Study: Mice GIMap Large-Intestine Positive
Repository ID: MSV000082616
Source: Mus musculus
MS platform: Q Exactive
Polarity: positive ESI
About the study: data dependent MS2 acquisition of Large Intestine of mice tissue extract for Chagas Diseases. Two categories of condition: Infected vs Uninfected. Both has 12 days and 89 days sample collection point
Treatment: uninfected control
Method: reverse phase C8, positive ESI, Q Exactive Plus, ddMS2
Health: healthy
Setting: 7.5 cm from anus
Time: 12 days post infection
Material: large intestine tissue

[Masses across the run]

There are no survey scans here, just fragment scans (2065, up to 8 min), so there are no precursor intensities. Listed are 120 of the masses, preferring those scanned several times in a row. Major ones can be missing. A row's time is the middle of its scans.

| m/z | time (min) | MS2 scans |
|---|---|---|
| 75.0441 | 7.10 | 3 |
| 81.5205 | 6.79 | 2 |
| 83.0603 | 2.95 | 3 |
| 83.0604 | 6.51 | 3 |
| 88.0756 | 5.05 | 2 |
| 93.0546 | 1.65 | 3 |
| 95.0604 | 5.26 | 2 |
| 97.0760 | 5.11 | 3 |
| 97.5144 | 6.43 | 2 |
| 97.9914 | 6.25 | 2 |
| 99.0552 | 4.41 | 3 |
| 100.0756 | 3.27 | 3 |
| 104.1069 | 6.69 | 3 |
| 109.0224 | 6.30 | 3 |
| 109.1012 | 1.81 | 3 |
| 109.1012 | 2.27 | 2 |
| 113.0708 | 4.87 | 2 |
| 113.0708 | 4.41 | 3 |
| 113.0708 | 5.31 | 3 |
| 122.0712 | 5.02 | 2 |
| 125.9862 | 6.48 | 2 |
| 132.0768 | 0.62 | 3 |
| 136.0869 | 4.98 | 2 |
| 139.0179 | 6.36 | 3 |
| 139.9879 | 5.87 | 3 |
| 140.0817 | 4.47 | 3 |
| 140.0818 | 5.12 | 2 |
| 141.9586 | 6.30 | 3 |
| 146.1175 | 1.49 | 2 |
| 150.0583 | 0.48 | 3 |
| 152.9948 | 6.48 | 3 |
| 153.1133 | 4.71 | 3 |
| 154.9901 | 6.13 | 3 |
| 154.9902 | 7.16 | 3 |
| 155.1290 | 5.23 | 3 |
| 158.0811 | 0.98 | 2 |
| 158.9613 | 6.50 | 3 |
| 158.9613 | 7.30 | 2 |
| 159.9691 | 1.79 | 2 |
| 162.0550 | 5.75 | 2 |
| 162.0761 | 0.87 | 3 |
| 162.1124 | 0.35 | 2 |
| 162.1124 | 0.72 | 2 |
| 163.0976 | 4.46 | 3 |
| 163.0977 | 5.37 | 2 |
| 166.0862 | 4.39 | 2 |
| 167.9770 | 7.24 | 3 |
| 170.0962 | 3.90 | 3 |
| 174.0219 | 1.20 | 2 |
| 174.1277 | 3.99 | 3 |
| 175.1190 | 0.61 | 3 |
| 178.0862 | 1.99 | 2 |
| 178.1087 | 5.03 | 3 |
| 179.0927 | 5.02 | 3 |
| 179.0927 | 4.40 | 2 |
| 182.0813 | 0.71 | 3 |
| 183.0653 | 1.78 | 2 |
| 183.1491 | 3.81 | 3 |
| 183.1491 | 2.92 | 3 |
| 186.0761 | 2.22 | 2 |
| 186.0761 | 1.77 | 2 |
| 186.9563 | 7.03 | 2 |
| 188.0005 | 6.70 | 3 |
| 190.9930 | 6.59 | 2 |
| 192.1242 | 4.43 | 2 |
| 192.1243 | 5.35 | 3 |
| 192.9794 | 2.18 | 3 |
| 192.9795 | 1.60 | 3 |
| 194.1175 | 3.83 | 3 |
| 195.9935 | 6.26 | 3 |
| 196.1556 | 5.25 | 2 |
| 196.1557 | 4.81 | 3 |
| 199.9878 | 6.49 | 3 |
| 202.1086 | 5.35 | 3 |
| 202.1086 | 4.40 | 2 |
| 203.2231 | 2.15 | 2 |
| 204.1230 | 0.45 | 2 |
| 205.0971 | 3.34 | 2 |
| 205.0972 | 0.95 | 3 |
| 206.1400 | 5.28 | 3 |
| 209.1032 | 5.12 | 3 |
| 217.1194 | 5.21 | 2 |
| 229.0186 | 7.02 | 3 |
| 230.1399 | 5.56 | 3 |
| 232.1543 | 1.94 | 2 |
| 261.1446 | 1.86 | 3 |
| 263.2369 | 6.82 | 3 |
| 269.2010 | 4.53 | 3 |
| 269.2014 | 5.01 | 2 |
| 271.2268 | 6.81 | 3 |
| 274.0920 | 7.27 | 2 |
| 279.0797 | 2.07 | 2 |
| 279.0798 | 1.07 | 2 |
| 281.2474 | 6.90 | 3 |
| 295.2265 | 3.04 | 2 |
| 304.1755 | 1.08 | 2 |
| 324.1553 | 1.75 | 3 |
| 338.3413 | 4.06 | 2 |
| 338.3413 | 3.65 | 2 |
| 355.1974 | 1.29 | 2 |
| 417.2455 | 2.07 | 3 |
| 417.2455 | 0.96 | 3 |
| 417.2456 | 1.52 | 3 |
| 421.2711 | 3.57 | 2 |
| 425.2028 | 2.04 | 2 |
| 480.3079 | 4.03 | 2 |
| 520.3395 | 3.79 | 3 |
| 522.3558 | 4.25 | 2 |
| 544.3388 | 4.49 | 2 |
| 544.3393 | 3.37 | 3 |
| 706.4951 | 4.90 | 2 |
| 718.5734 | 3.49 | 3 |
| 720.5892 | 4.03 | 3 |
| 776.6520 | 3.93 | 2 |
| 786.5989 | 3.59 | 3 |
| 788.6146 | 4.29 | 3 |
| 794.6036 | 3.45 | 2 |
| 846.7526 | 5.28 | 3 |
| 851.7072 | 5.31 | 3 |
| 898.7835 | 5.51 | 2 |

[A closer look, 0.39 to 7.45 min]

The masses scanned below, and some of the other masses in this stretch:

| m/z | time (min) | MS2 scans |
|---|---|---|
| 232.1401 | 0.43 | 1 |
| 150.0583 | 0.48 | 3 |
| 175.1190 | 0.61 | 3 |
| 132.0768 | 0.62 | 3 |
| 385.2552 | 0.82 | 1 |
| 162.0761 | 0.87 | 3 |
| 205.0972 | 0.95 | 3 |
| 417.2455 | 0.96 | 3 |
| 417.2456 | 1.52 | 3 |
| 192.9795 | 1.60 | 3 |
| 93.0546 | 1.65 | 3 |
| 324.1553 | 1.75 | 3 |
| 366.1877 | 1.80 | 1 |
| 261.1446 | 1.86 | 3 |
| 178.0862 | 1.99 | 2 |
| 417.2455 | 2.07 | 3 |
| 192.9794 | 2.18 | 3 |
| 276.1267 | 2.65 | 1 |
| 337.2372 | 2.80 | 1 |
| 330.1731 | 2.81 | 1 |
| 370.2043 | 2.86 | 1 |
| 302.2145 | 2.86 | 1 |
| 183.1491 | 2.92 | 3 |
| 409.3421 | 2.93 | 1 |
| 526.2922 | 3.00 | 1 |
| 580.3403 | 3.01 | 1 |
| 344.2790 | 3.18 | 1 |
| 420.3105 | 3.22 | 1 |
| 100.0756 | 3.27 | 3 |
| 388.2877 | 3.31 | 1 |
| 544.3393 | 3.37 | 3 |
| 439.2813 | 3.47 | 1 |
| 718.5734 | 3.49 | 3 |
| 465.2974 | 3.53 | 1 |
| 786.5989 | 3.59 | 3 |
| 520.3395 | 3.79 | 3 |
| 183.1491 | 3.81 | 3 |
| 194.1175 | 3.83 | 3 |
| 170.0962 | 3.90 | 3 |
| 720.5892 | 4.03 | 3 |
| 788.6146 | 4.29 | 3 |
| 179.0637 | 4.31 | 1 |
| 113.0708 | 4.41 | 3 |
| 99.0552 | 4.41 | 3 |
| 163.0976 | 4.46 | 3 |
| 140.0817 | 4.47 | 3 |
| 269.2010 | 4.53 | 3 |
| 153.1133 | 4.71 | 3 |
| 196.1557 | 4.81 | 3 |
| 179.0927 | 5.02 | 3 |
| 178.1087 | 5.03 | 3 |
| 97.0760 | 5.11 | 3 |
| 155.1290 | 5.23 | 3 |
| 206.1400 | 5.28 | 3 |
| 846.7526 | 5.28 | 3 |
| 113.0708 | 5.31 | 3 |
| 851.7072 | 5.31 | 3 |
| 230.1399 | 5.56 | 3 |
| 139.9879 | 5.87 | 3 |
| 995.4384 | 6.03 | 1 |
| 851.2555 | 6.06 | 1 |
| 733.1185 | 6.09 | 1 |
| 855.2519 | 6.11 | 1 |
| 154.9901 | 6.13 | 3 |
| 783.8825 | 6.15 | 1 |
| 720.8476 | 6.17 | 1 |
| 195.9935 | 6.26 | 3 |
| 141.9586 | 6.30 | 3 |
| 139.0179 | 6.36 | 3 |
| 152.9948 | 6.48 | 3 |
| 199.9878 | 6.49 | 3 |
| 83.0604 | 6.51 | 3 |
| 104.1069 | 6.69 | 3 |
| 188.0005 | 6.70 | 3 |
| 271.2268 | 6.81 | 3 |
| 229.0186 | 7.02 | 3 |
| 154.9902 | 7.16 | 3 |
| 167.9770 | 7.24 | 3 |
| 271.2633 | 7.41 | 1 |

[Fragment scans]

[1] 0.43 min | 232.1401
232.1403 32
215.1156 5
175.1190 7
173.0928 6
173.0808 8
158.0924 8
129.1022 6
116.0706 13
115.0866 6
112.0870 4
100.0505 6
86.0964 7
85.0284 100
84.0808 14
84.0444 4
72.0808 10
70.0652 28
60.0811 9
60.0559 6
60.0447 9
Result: C8H18N5O3+; most likely C8H17N5O3 as [M+H]+. No structure assigned. Class: Carboxylic acids and derivatives.
Possible structures for C8H17N5O3 [M+H]+ (probability):
Gly-Arg, N=C(N)NCCCC(NC(=O)CN)C(=O)O, p=47%
Arginylglycine, N=C(N)NCCCC(N)C(=O)NCC(=O)O, p=4%
something else, p=49%
Annotated peaks:
60.0447 C2H6NO+
60.0811 C3H10N+
70.0652 C4H8N+
72.0808 C4H10N+
84.0444 C4H6NO+
84.0808 C5H10N+
85.0284 C4H5O2+
86.0964 C5H12N+
100.0505 C3H6N3O+
112.0870 C5H10N3+
115.0866 C5H11N2O+
116.0706 C5H10NO2+
129.1022 C6H13N2O+
158.0924 C6H12N3O2+
173.0928 C7H13N2O3+
175.1190 C6H15N4O2+
232.1403 C8H18N5O3+ (precursor)

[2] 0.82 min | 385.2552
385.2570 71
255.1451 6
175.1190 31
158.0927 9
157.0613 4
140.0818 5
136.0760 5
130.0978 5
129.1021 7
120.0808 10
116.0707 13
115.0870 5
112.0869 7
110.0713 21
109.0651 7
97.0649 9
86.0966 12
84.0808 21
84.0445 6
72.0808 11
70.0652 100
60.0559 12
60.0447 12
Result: C17H33N6O4+; most likely C17H32N6O4 as [M+H]+. No structure assigned.
Annotated peaks:
60.0447 C2H6NO+
70.0652 C4H8N+
72.0808 C4H10N+
84.0445 C4H6NO+
84.0808 C5H10N+
86.0966 C5H12N+
97.0649 C6H9O+
109.0651 C7H9O+
110.0713 C5H8N3+
112.0869 C5H10N3+
115.0870 C5H11N2O+
116.0707 C5H10NO2+
120.0808 C8H10N+
129.1021 C6H13N2O+
130.0978 C5H12N3O+
136.0760 C8H10NO+
140.0818 C6H10N3O+
157.0613 C6H9N2O3+
158.0927 C6H12N3O2+
175.1190 C6H15N4O2+
255.1451 C11H19N4O3+
385.2570 C17H33N6O4+ (precursor)

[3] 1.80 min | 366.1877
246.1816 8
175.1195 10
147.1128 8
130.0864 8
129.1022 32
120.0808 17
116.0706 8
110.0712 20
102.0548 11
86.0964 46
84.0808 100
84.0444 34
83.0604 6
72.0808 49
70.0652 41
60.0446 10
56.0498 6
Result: Best ion formula, uncertain: C14H28N3O8+. This ion alone may not settle the call.
Annotated peaks:
56.0498 C3H6N+
60.0446 C2H6NO+
70.0652 C4H8N+
72.0808 C4H10N+
83.0604 C4H7N2+
84.0444 C4H6NO+
84.0808 C5H10N+
86.0964 C5H12N+
102.0548 C4H8NO2+
110.0712 C5H8N3+
116.0706 C5H10NO2+
120.0808 C8H10N+
129.1022 C6H13N2O+
130.0864 C6H12NO2+
147.1128 C6H15N2O2+
246.1816 C11H24N3O3+

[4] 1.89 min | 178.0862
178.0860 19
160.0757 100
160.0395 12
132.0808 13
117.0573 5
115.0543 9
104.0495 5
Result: Composition C10H12NO2+; not identified further. Class: Indoles and derivatives.
Annotated peaks:
104.0495 C7H6N+
115.0543 C9H7+
132.0808 C9H10N+
160.0757 C10H10NO+
178.0860 C10H12NO2+ (precursor)

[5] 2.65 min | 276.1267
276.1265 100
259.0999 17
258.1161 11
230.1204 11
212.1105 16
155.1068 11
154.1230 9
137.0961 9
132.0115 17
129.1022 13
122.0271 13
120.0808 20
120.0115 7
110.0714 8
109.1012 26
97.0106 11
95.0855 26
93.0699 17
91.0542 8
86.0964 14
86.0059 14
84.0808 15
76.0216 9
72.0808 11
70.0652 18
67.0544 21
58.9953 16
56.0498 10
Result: Composition C12H22NO4S+; not identified further. Class: Carboxylic acids and derivatives.
Possible structures for C12H21NO4S [M+H]+ (probability):
2-(7-carboxyheptyl)-1,3-thiazolidine-4-carboxylic acid, O=C(O)CCCCCCCC1NC(C(=O)O)CS1, p=41%
something else, p=59%
Annotated peaks:
56.0498 C3H6N+
58.9953 C2H3S+
67.0544 C5H7+
70.0652 C4H8N+
72.0808 C4H10N+
76.0216 C2H6NS+
84.0808 C5H10N+
86.0059 C3H4NS+
86.0964 C5H12N+
91.0542 C7H7+
93.0699 C7H9+
95.0855 C7H11+
97.0106 C5H5S+
109.1012 C8H13+
120.0115 C3H6NO2S+
120.0808 C8H10N+
122.0271 C3H8NO2S+
132.0115 C4H6NO2S+
137.0961 C9H13O+
154.1230 C9H16NO+
155.1068 C9H15O2+
212.1105 C11H18NOS+
230.1204 C11H20NO2S+
258.1161 C12H20NO3S+
259.0999 C12H19O4S+
276.1265 C12H22NO4S+ (precursor)

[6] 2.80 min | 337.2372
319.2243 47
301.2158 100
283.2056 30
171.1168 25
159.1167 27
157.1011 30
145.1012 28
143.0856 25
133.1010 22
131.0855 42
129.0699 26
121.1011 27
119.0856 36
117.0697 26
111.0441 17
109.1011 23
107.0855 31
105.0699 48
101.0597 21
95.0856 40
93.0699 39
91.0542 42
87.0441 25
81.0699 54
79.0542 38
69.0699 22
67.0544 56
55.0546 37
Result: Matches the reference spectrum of PGB1. Formula C20H32O4, ion [M+H]+, structure O=C1CCC(C=CC(O)CCCCC)=C1CCCCCCC(=O)O. Belongs to Fatty Acyls.
Annotated peaks:
55.0546 C4H7+
67.0544 C5H7+
69.0699 C5H9+
79.0542 C6H7+
81.0699 C6H9+
87.0441 C4H7O2+ from *CCCC(=O)O
91.0542 C7H7+
93.0699 C7H9+
95.0856 C7H11+
105.0699 C8H9+
107.0855 C8H11+
117.0697 C9H9+
119.0856 C9H11+
121.1011 C9H13+
129.0699 C10H9+
131.0855 C10H11+
133.1010 C10H13+
143.0856 C11H11+
145.1012 C11H13+
157.1011 C12H13+
159.1167 C12H15+
171.1168 C13H15+
283.2056 C20H27O+
301.2158 C20H29O2+

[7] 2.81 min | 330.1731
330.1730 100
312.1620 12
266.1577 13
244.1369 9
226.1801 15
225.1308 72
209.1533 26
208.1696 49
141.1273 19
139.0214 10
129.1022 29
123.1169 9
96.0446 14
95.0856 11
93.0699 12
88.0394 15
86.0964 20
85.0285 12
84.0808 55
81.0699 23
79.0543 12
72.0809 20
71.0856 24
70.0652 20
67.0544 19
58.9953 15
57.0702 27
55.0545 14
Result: Composition C16H28NO4S+; not identified further.
Annotated peaks:
55.0545 C4H7+
57.0702 C4H9+
58.9953 C2H3S+
67.0544 C5H7+
70.0652 C4H8N+
71.0856 C5H11+
72.0809 C4H10N+
79.0543 C6H7+
81.0699 C6H9+
84.0808 C5H10N+
85.0285 C4H5O2+
86.0964 C5H12N+
88.0394 C3H6NO2+
93.0699 C7H9+
95.0856 C7H11+
96.0446 C5H6NO+
123.1169 C9H15+
139.0214 C7H7OS+
141.1273 C9H17O+
208.1696 C13H22NO+
209.1533 C13H21O2+
225.1308 C13H21OS+
226.1801 C13H24NO2+
244.1369 C12H22NO2S+
266.1577 C15H24NOS+
312.1620 C16H26NO3S+
330.1730 C16H28NO4S+ (precursor)

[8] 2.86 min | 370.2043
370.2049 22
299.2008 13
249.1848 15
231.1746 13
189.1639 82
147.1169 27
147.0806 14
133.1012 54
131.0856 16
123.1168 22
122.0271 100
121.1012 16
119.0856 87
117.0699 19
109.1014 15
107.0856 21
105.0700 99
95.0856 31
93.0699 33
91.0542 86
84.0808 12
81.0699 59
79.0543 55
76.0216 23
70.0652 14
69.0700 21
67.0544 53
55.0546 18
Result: C19H32NO4S+; most likely C19H31NO4S as [M+H]+. No structure assigned.
Possible structures for C19H31NO4S [M+H]+ (probability):
CCCCCCCC=CC=CC=CC(CC(=O)O)SCC(N)C(=O)O (in silico), p=14%
something else, p=86%
Annotated peaks:
55.0546 C4H7+
67.0544 C5H7+
69.0700 C5H9+
70.0652 C4H8N+
76.0216 C2H6NS+
79.0543 C6H7+
81.0699 C6H9+
84.0808 C5H10N+
91.0542 C7H7+
93.0699 C7H9+
95.0856 C7H11+
105.0700 C8H9+
107.0856 C8H11+
109.1014 C8H13+
117.0699 C9H9+
119.0856 C9H11+
121.1012 C9H13+
122.0271 C3H8NO2S+
123.1168 C9H15+
131.0856 C10H11+
133.1012 C10H13+
147.0806 C10H11O+
147.1169 C11H15+
189.1639 C14H21+
231.1746 C16H23O+
249.1848 C16H25O2+
370.2049 C19H32NO4S+ (precursor)

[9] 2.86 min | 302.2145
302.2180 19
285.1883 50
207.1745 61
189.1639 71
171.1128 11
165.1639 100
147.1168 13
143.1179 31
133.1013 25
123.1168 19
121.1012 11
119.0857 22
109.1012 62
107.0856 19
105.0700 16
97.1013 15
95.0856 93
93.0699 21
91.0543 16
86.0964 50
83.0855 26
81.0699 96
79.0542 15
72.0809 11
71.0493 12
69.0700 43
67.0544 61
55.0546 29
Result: Best ion formula, uncertain: C16H32NO2S+.
Annotated peaks:
55.0546 C4H7+
67.0544 C5H7+
69.0700 C5H9+
71.0493 C4H7O+
72.0809 C4H10N+
79.0542 C6H7+
81.0699 C6H9+
83.0855 C6H11+
86.0964 C5H12N+
91.0543 C7H7+
93.0699 C7H9+
95.0856 C7H11+
97.1013 C7H13+
105.0700 C8H9+
107.0856 C8H11+
109.1012 C8H13+
119.0857 C9H11+
121.1012 C9H13+
123.1168 C9H15+
133.1013 C10H13+
147.1168 C11H15+
165.1639 C12H21+
189.1639 C14H21+
207.1745 C14H23O+
285.1883 C16H29O2S+
302.2180 C16H32NO2S+ (precursor)

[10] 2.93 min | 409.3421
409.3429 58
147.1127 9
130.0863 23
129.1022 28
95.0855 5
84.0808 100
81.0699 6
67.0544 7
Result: C24H45N2O3+; most likely C24H44N2O3 as [M+H]+. No structure assigned. Class: Carboxylic acids and derivatives.
Annotated peaks:
67.0544 C5H7+
81.0699 C6H9+
84.0808 C5H10N+
95.0855 C7H11+
129.1022 C6H13N2O+
130.0863 C6H12NO2+
147.1127 C6H15N2O2+
409.3429 C24H45N2O3+ (precursor)

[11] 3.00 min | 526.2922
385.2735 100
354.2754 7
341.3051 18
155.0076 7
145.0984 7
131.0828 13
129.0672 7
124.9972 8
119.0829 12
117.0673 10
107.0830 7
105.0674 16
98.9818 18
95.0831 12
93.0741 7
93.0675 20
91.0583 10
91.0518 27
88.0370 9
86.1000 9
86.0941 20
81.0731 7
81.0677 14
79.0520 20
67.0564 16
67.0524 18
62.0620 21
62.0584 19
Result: Composition C27H45NO7P+; not identified further. A better scan would help confirm this.

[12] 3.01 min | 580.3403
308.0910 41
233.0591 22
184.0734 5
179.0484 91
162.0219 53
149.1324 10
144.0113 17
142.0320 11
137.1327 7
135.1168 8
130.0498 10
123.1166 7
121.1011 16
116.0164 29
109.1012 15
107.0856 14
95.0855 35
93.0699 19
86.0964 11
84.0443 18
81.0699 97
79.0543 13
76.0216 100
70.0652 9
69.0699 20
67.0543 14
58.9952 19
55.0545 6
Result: Best ion formula, uncertain: C30H50N3O6S+. Class: Carboxylic acids and derivatives.
Annotated peaks:
55.0545 C4H7+
58.9952 C2H3S+
67.0543 C5H7+
69.0699 C5H9+
70.0652 C4H8N+
76.0216 C2H6NS+
79.0543 C6H7+
81.0699 C6H9+
84.0443 C4H6NO+
86.0964 C5H12N+
93.0699 C7H9+
95.0855 C7H11+
107.0856 C8H11+
109.1012 C8H13+
116.0164 C4H6NOS+
121.1011 C9H13+
123.1166 C9H15+
130.0498 C5H8NO3+
135.1168 C10H15+
137.1327 C10H17+
142.0320 C6H8NOS+
144.0113 C5H6NO2S+
149.1324 C11H17+
162.0219 C5H8NO3S+

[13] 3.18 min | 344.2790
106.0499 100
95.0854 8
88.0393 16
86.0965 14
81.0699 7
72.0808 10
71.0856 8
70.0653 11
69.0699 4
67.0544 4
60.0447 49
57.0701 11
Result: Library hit: Ser-C16:0; C19H37NO4; [M+H]+; CCCCCCCCCCCCCCCC(=O)NC(CO)C(=O)O. The spectrum does not place double bonds or branches.
Annotated peaks:
57.0701 C4H9+
60.0447 C2H6NO+
67.0544 C5H7+
69.0699 C5H9+
71.0856 C5H11+
81.0699 C6H9+
88.0393 C3H6NO2+
95.0854 C7H11+
106.0499 C3H8NO3+

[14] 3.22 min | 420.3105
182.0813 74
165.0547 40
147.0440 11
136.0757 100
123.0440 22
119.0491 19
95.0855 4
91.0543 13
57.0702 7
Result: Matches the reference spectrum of Tyr-C16:0. Formula C25H41NO4, ion [M+H]+, structure c1cc(O)ccc1CC(NC(=O)CCCCCCCCCCCCCCC)C(=O)O. Chain, branch and double-bond positions are not determined.
Annotated peaks:
57.0702 C4H9+
91.0543 C7H7+
95.0855 C7H11+
119.0491 C8H7O+
123.0440 C7H7O2+
136.0757 C8H10NO+
147.0440 C9H7O2+
165.0547 C9H9O3+
182.0813 C9H12NO3+

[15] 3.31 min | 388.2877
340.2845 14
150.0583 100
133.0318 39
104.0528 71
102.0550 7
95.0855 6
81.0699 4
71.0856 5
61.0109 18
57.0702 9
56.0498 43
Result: [M+H]+ of Met-C16:0 (C21H41NO3S); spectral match. CCCCCCCCCCCCCCCC(=O)NC(CCSC)C(=O)O The spectrum does not place double bonds or branches.
Annotated peaks:
56.0498 C3H6N+
57.0702 C4H9+
61.0109 C2H5S+
71.0856 C5H11+
81.0699 C6H9+
95.0855 C7H11+
102.0550 C4H8NO2+
104.0528 C4H10NS+
133.0318 C5H9O2S+
150.0583 C5H12NO2S+
340.2845 C20H38NO3+

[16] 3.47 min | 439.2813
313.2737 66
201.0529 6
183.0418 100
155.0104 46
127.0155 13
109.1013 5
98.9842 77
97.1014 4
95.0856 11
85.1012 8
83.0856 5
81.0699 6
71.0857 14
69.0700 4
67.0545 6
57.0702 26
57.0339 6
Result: C21H44O7P+; most likely C21H43O7P as [M+H]+. No structure assigned. Class: Glycerophospholipids.
Possible structures for C21H43O7P [M+H]+ (probability):
CCCCCCCCCCCCCCCC(=O)OCC(O)COP(=O)(O)OCC, p=44%
CCCCCCCCCCCCCCCC(=O)OCC(O)COP(=O)(OC)OC, p=16%
something else, p=40%
Annotated peaks:
57.0339 C3H5O+
57.0702 C4H9+
67.0545 C5H7+
69.0700 C5H9+
71.0857 C5H11+
81.0699 C6H9+
83.0856 C6H11+
85.1012 C6H13+
95.0856 C7H11+
97.1014 C7H13+
98.9842 H4O4P+
109.1013 C8H13+
127.0155 C2H8O4P+
155.0104 C3H8O5P+
183.0418 C5H12O5P+
201.0529 C5H14O6P+
313.2737 C19H37O3+

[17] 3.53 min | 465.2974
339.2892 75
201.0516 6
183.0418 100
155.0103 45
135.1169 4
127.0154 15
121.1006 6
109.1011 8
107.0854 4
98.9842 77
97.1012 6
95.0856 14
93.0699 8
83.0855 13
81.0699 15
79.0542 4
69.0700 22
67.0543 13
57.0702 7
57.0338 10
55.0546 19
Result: C23H46O7P+; most likely C23H45O7P as [M+H]+. No structure assigned. Class: Glycerophospholipids.
Possible structures for C23H45O7P [M+H]+ (probability):
CCCCCCCCC=CCCCCCCCC(=O)OCC(O)COP(=O)(O)OCC, p=47%
CCCCCCCCC=CCCCCCCCC(=O)OCC(O)COP(=O)(OC)OC, p=4%
something else, p=49%
Annotated peaks:
55.0546 C4H7+
57.0338 C3H5O+
57.0702 C4H9+
67.0543 C5H7+
69.0700 C5H9+
79.0542 C6H7+
81.0699 C6H9+
83.0855 C6H11+
93.0699 C7H9+
95.0856 C7H11+
97.1012 C7H13+
98.9842 H4O4P+
107.0854 C8H11+
109.1011 C8H13+
121.1006 C9H13+
127.0154 C2H8O4P+
135.1169 C10H15+
155.0103 C3H8O5P+
183.0418 C5H12O5P+
201.0516 C5H14O6P+
339.2892 C21H39O3+

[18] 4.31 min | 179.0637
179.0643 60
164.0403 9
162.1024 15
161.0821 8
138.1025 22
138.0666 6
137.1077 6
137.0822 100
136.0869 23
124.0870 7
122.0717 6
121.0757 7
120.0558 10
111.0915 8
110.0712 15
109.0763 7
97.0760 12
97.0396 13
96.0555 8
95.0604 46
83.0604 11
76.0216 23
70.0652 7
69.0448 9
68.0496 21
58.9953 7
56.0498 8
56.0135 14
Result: By mass alone: 121.0757 C7H9N2+, 95.0604 C5H7N2+, 69.0448 C3H5N2+, 68.0496 C4H6N+.

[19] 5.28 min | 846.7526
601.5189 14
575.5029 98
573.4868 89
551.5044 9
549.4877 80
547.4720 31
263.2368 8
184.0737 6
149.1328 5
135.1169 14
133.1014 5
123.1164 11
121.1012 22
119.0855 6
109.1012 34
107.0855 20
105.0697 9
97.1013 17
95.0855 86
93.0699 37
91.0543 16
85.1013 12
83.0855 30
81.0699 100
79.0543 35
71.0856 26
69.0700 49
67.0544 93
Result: [M+NH4]+ of TG 50:3, C53H96O6 (rule-based lipid annotation). Sum composition; the individual chains are not resolved.
Annotated peaks:
67.0544 C5H7+
69.0700 C5H9+
71.0856 C5H11+
79.0543 C6H7+
81.0699 C6H9+
83.0855 C6H11+
85.1013 C6H13+
91.0543 C7H7+
93.0699 C7H9+
95.0855 C7H11+
97.1013 C7H13+
105.0697 C8H9+
107.0855 C8H11+
109.1012 C8H13+
119.0855 C9H11+
121.1012 C9H13+
123.1164 C9H15+
133.1014 C10H13+
135.1169 C10H15+
149.1328 C11H17+
263.2368 C18H31O+
547.4720 C35H63O4+
549.4877 C35H65O4+
551.5044 C35H67O4+
573.4868 C37H65O4+
575.5029 C37H67O4+
601.5189 C39H69O4+

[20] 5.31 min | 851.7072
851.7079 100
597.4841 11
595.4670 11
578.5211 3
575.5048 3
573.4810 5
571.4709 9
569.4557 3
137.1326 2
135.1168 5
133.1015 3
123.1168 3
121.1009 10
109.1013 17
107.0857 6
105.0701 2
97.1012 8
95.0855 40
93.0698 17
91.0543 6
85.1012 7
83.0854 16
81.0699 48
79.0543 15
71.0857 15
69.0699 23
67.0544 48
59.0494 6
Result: Comes out with scan 19, and the two masses fit one molecule, C53H96O6, as [M+NH4]+ there and [M+Na]+ here. The ion is then C53H96NaO6+.
Annotated peaks:
59.0494 C3H7O+
67.0544 C5H7+
69.0699 C5H9+
71.0857 C5H11+
79.0543 C6H7+
81.0699 C6H9+
83.0854 C6H11+
85.1012 C6H13+
91.0543 C7H7+
93.0698 C7H9+
95.0855 C7H11+
97.1012 C7H13+
105.0701 C8H9+
107.0857 C8H11+
109.1013 C8H13+
121.1009 C9H13+
123.1168 C9H15+
133.1015 C10H13+
135.1168 C10H15+
137.1326 C10H17+
575.5048 C37H67O4+
597.4841 C37H66NaO4+
851.7079 C53H96NaO6+ (precursor)

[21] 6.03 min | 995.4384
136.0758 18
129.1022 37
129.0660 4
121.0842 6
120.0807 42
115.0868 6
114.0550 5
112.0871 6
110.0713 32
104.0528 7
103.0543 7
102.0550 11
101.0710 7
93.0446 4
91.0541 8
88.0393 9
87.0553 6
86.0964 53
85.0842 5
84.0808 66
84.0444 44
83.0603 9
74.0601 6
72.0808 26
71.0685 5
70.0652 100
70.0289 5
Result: By mass alone: 136.0758 C8H10NO+, 129.1022 C6H13N2O+, 120.0807 C8H10N+, 115.0868 C5H11N2O+, 112.0871 C5H10N3+, 110.0713 C5H8N3+, 103.0543 C8H7+, 102.0550 C4H8NO2+, 101.0710 C4H9N2O+, 91.0541 C7H7+, 88.0393 C3H6NO2+, 87.0553 C3H7N2O+, 86.0964 C5H12N+, 84.0808 C5H10N+, 84.0444 C4H6NO+, 83.0603 C4H7N2+, 74.0601 C3H8NO+, 72.0808 C4H10N+, 70.0652 C4H8N+. Commonly read as 136.0758 (tyrosine immonium), 120.0807 (phenylalanine immonium), 110.0713 (histidine immonium), though other structures fit.

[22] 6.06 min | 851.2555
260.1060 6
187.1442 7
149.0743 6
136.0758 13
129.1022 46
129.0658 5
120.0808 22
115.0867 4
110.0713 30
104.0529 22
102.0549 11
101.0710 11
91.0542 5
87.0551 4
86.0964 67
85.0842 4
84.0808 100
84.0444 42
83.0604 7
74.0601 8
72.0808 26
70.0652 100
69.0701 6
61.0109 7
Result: By mass alone: 136.0758 C8H10NO+, 129.1022 C6H13N2O+, 129.0658 C5H9N2O2+, 120.0808 C8H10N+, 110.0713 C5H8N3+, 102.0549 C4H8NO2+, 101.0710 C4H9N2O+, 91.0542 C7H7+, 86.0964 C5H12N+, 84.0808 C5H10N+, 84.0444 C4H6NO+, 83.0604 C4H7N2+, 74.0601 C3H8NO+, 72.0808 C4H10N+, 70.0652 C4H8N+, 69.0701 C5H9+. Commonly read as 120.0808 (phenylalanine immonium), 110.0713 (histidine immonium), 86.0964 (leucine or isoleucine immonium), though other structures fit.

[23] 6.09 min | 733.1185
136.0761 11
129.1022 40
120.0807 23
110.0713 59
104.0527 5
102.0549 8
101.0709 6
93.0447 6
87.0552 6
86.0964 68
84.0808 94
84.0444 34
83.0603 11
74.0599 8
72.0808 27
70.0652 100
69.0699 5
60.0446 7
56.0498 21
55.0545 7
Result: By mass alone: 136.0761 C8H10NO+, 129.1022 C6H13N2O+, 120.0807 C8H10N+, 110.0713 C5H8N3+, 102.0549 C4H8NO2+, 101.0709 C4H9N2O+, 93.0447 C5H5N2+, 87.0552 C3H7N2O+, 86.0964 C5H12N+, 84.0808 C5H10N+, 84.0444 C4H6NO+, 83.0603 C4H7N2+, 74.0599 C3H8NO+, 72.0808 C4H10N+, 70.0652 C4H8N+, 60.0446 C2H6NO+, 56.0498 C3H6N+, 55.0545 C4H7+. Commonly read as 120.0807 (phenylalanine immonium), 110.0713 (histidine immonium), 86.0964 (leucine or isoleucine immonium), though other structures fit.

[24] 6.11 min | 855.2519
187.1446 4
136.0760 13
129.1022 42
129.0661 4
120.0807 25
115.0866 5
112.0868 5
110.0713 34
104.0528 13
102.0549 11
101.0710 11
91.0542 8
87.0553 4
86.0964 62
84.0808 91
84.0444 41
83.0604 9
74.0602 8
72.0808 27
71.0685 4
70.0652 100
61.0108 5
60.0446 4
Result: By mass alone: 136.0760 C8H10NO+, 129.1022 C6H13N2O+, 120.0807 C8H10N+, 115.0866 C5H11N2O+, 112.0868 C5H10N3+, 110.0713 C5H8N3+, 102.0549 C4H8NO2+, 101.0710 C4H9N2O+, 91.0542 C7H7+, 86.0964 C5H12N+, 84.0808 C5H10N+, 84.0444 C4H6NO+, 83.0604 C4H7N2+, 74.0602 C3H8NO+, 72.0808 C4H10N+, 70.0652 C4H8N+. Commonly read as 120.0807 (phenylalanine immonium), 110.0713 (histidine immonium), 86.0964 (leucine or isoleucine immonium), though other structures fit.

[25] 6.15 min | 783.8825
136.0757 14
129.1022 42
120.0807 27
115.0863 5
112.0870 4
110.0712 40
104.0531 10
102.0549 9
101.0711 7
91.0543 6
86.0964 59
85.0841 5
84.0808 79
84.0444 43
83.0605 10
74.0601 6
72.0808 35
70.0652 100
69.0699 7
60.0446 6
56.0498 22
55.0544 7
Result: By mass alone: 136.0757 C8H10NO+, 129.1022 C6H13N2O+, 120.0807 C8H10N+, 115.0863 C5H11N2O+, 110.0712 C5H8N3+, 102.0549 C4H8NO2+, 101.0711 C4H9N2O+, 91.0543 C7H7+, 86.0964 C5H12N+, 84.0808 C5H10N+, 84.0444 C4H6NO+, 83.0605 C4H7N2+, 74.0601 C3H8NO+, 72.0808 C4H10N+, 70.0652 C4H8N+, 69.0699 C5H9+, 60.0446 C2H6NO+, 56.0498 C3H6N+, 55.0544 C4H7+. Commonly read as 120.0807 (phenylalanine immonium), 110.0712 (histidine immonium), 86.0964 (leucine or isoleucine immonium), though other structures fit.

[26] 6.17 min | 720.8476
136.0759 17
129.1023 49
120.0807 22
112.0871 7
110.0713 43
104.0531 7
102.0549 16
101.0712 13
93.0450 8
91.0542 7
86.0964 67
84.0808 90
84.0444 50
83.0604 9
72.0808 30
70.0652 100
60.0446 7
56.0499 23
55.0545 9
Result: By mass alone: 136.0759 C8H10NO+, 129.1023 C6H13N2O+, 120.0807 C8H10N+, 112.0871 C5H10N3+, 110.0713 C5H8N3+, 102.0549 C4H8NO2+, 101.0712 C4H9N2O+, 93.0450 C5H5N2+, 91.0542 C7H7+, 86.0964 C5H12N+, 84.0808 C5H10N+, 84.0444 C4H6NO+, 83.0604 C4H7N2+, 72.0808 C4H10N+, 70.0652 C4H8N+, 60.0446 C2H6NO+, 56.0499 C3H6N+, 55.0545 C4H7+. Commonly read as 136.0759 (tyrosine immonium), 120.0807 (phenylalanine immonium), 110.0713 (histidine immonium), though other structures fit.

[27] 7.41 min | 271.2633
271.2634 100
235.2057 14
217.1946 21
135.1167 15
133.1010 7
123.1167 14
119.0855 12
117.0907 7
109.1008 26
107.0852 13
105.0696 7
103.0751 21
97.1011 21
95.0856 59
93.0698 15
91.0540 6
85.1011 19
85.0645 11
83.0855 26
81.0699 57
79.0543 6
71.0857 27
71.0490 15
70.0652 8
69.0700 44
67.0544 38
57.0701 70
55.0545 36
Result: By mass alone: 117.0907 C6H13O2+, 103.0751 C5H11O2+, 97.1011 C7H13+, 85.1011 C6H13+, 85.0645 C5H9O+, 83.0855 C6H11+, 71.0857 C5H11+, 71.0490 C4H7O+, 70.0652 C4H8N+, 69.0700 C5H9+, 67.0544 C5H7+, 57.0701 C4H9+, 55.0545 C4H7+.

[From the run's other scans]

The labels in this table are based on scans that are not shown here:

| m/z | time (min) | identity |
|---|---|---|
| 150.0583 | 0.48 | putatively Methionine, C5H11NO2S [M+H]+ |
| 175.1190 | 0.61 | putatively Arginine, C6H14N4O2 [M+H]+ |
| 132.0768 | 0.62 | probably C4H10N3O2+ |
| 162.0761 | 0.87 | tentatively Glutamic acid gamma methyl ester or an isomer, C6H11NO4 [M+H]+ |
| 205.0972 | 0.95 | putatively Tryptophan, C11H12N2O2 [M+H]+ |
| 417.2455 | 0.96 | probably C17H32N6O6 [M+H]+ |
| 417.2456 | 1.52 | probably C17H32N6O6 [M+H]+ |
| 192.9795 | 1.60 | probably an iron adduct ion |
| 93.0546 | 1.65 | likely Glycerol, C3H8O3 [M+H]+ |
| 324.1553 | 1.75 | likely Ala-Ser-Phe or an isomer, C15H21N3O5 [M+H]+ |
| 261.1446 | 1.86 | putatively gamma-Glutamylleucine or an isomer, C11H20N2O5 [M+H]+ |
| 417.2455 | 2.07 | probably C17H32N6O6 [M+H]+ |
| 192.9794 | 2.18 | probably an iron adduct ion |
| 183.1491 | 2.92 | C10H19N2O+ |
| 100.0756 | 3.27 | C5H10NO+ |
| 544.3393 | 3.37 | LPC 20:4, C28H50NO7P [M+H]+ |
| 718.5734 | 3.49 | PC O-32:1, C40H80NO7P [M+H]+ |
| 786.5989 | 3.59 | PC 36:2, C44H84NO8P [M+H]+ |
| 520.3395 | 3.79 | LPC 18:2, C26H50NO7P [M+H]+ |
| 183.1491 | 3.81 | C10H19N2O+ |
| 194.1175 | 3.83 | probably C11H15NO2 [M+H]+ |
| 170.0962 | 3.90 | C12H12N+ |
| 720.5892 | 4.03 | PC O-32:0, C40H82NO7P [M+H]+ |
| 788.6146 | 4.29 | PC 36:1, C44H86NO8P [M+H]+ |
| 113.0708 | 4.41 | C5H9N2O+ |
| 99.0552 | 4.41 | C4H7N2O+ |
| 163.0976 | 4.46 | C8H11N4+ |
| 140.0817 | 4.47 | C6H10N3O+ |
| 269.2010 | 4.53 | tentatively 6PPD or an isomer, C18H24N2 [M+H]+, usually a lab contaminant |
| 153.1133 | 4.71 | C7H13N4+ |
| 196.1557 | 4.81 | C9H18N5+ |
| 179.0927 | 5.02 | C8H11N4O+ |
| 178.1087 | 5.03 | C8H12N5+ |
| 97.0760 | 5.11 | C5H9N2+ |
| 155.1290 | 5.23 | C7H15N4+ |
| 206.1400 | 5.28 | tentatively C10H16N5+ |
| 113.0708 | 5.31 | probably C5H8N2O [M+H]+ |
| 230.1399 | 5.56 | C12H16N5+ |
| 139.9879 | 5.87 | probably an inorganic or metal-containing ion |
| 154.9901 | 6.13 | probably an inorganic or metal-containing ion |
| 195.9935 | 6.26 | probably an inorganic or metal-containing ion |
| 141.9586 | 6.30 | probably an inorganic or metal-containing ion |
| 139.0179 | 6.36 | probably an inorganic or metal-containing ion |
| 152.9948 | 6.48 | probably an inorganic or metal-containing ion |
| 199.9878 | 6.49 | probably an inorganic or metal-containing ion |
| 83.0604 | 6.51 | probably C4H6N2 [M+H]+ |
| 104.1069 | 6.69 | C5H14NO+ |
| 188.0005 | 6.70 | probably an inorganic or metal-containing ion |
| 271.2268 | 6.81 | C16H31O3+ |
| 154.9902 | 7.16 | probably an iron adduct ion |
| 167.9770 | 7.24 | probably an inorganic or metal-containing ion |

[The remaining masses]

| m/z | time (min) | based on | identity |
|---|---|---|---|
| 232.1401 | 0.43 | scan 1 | probably C8H17N5O3 [M+H]+ |
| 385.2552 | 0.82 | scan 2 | probably C17H32N6O4 [M+H]+ |
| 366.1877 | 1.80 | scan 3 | tentatively C14H28N3O8+ |
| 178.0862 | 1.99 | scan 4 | C10H12NO2+ |
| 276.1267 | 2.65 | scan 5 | C12H22NO4S+ |
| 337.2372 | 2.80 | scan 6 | putatively PGB1, C20H32O4 [M+H]+ |
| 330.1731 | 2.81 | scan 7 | C16H28NO4S+ |
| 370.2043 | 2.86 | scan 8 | probably C19H31NO4S [M+H]+ |
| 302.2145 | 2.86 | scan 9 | tentatively C16H32NO2S+ |
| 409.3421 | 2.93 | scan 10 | probably C24H44N2O3 [M+H]+ |
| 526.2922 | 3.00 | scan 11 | probably C27H45NO7P+ |
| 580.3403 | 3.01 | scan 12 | tentatively C30H50N3O6S+ |
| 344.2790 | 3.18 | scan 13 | putatively Ser-C16:0 or an isomer, C19H37NO4 [M+H]+ |
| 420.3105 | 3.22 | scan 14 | putatively Tyr-C16:0 or an isomer, C25H41NO4 [M+H]+ |
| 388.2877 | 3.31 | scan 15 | putatively Met-C16:0 or an isomer, C21H41NO3S [M+H]+ |
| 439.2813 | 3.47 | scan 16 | probably C21H43O7P [M+H]+ |
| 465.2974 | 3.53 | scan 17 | probably C23H45O7P [M+H]+ |
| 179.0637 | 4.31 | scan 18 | unlabelled |
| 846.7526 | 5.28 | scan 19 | TG 50:3, C53H96O6 [M+NH4]+ |
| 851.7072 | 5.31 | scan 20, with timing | probably [M+Na]+ of the molecule that gives 846.7526 (TG 50:3) |
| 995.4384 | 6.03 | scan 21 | unlabelled |
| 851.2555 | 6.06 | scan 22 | unlabelled |
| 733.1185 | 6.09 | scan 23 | unlabelled |
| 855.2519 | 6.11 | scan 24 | unlabelled |
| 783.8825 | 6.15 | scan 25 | unlabelled |
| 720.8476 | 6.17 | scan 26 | unlabelled |
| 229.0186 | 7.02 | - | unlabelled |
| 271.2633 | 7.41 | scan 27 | unlabelled |

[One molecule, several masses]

- At 5.28 min, 2 masses probably come from one molecule, TG 50:3 (C53H96O6): 846.7526 [M+NH4]+ and 851.7072 [M+Na]+.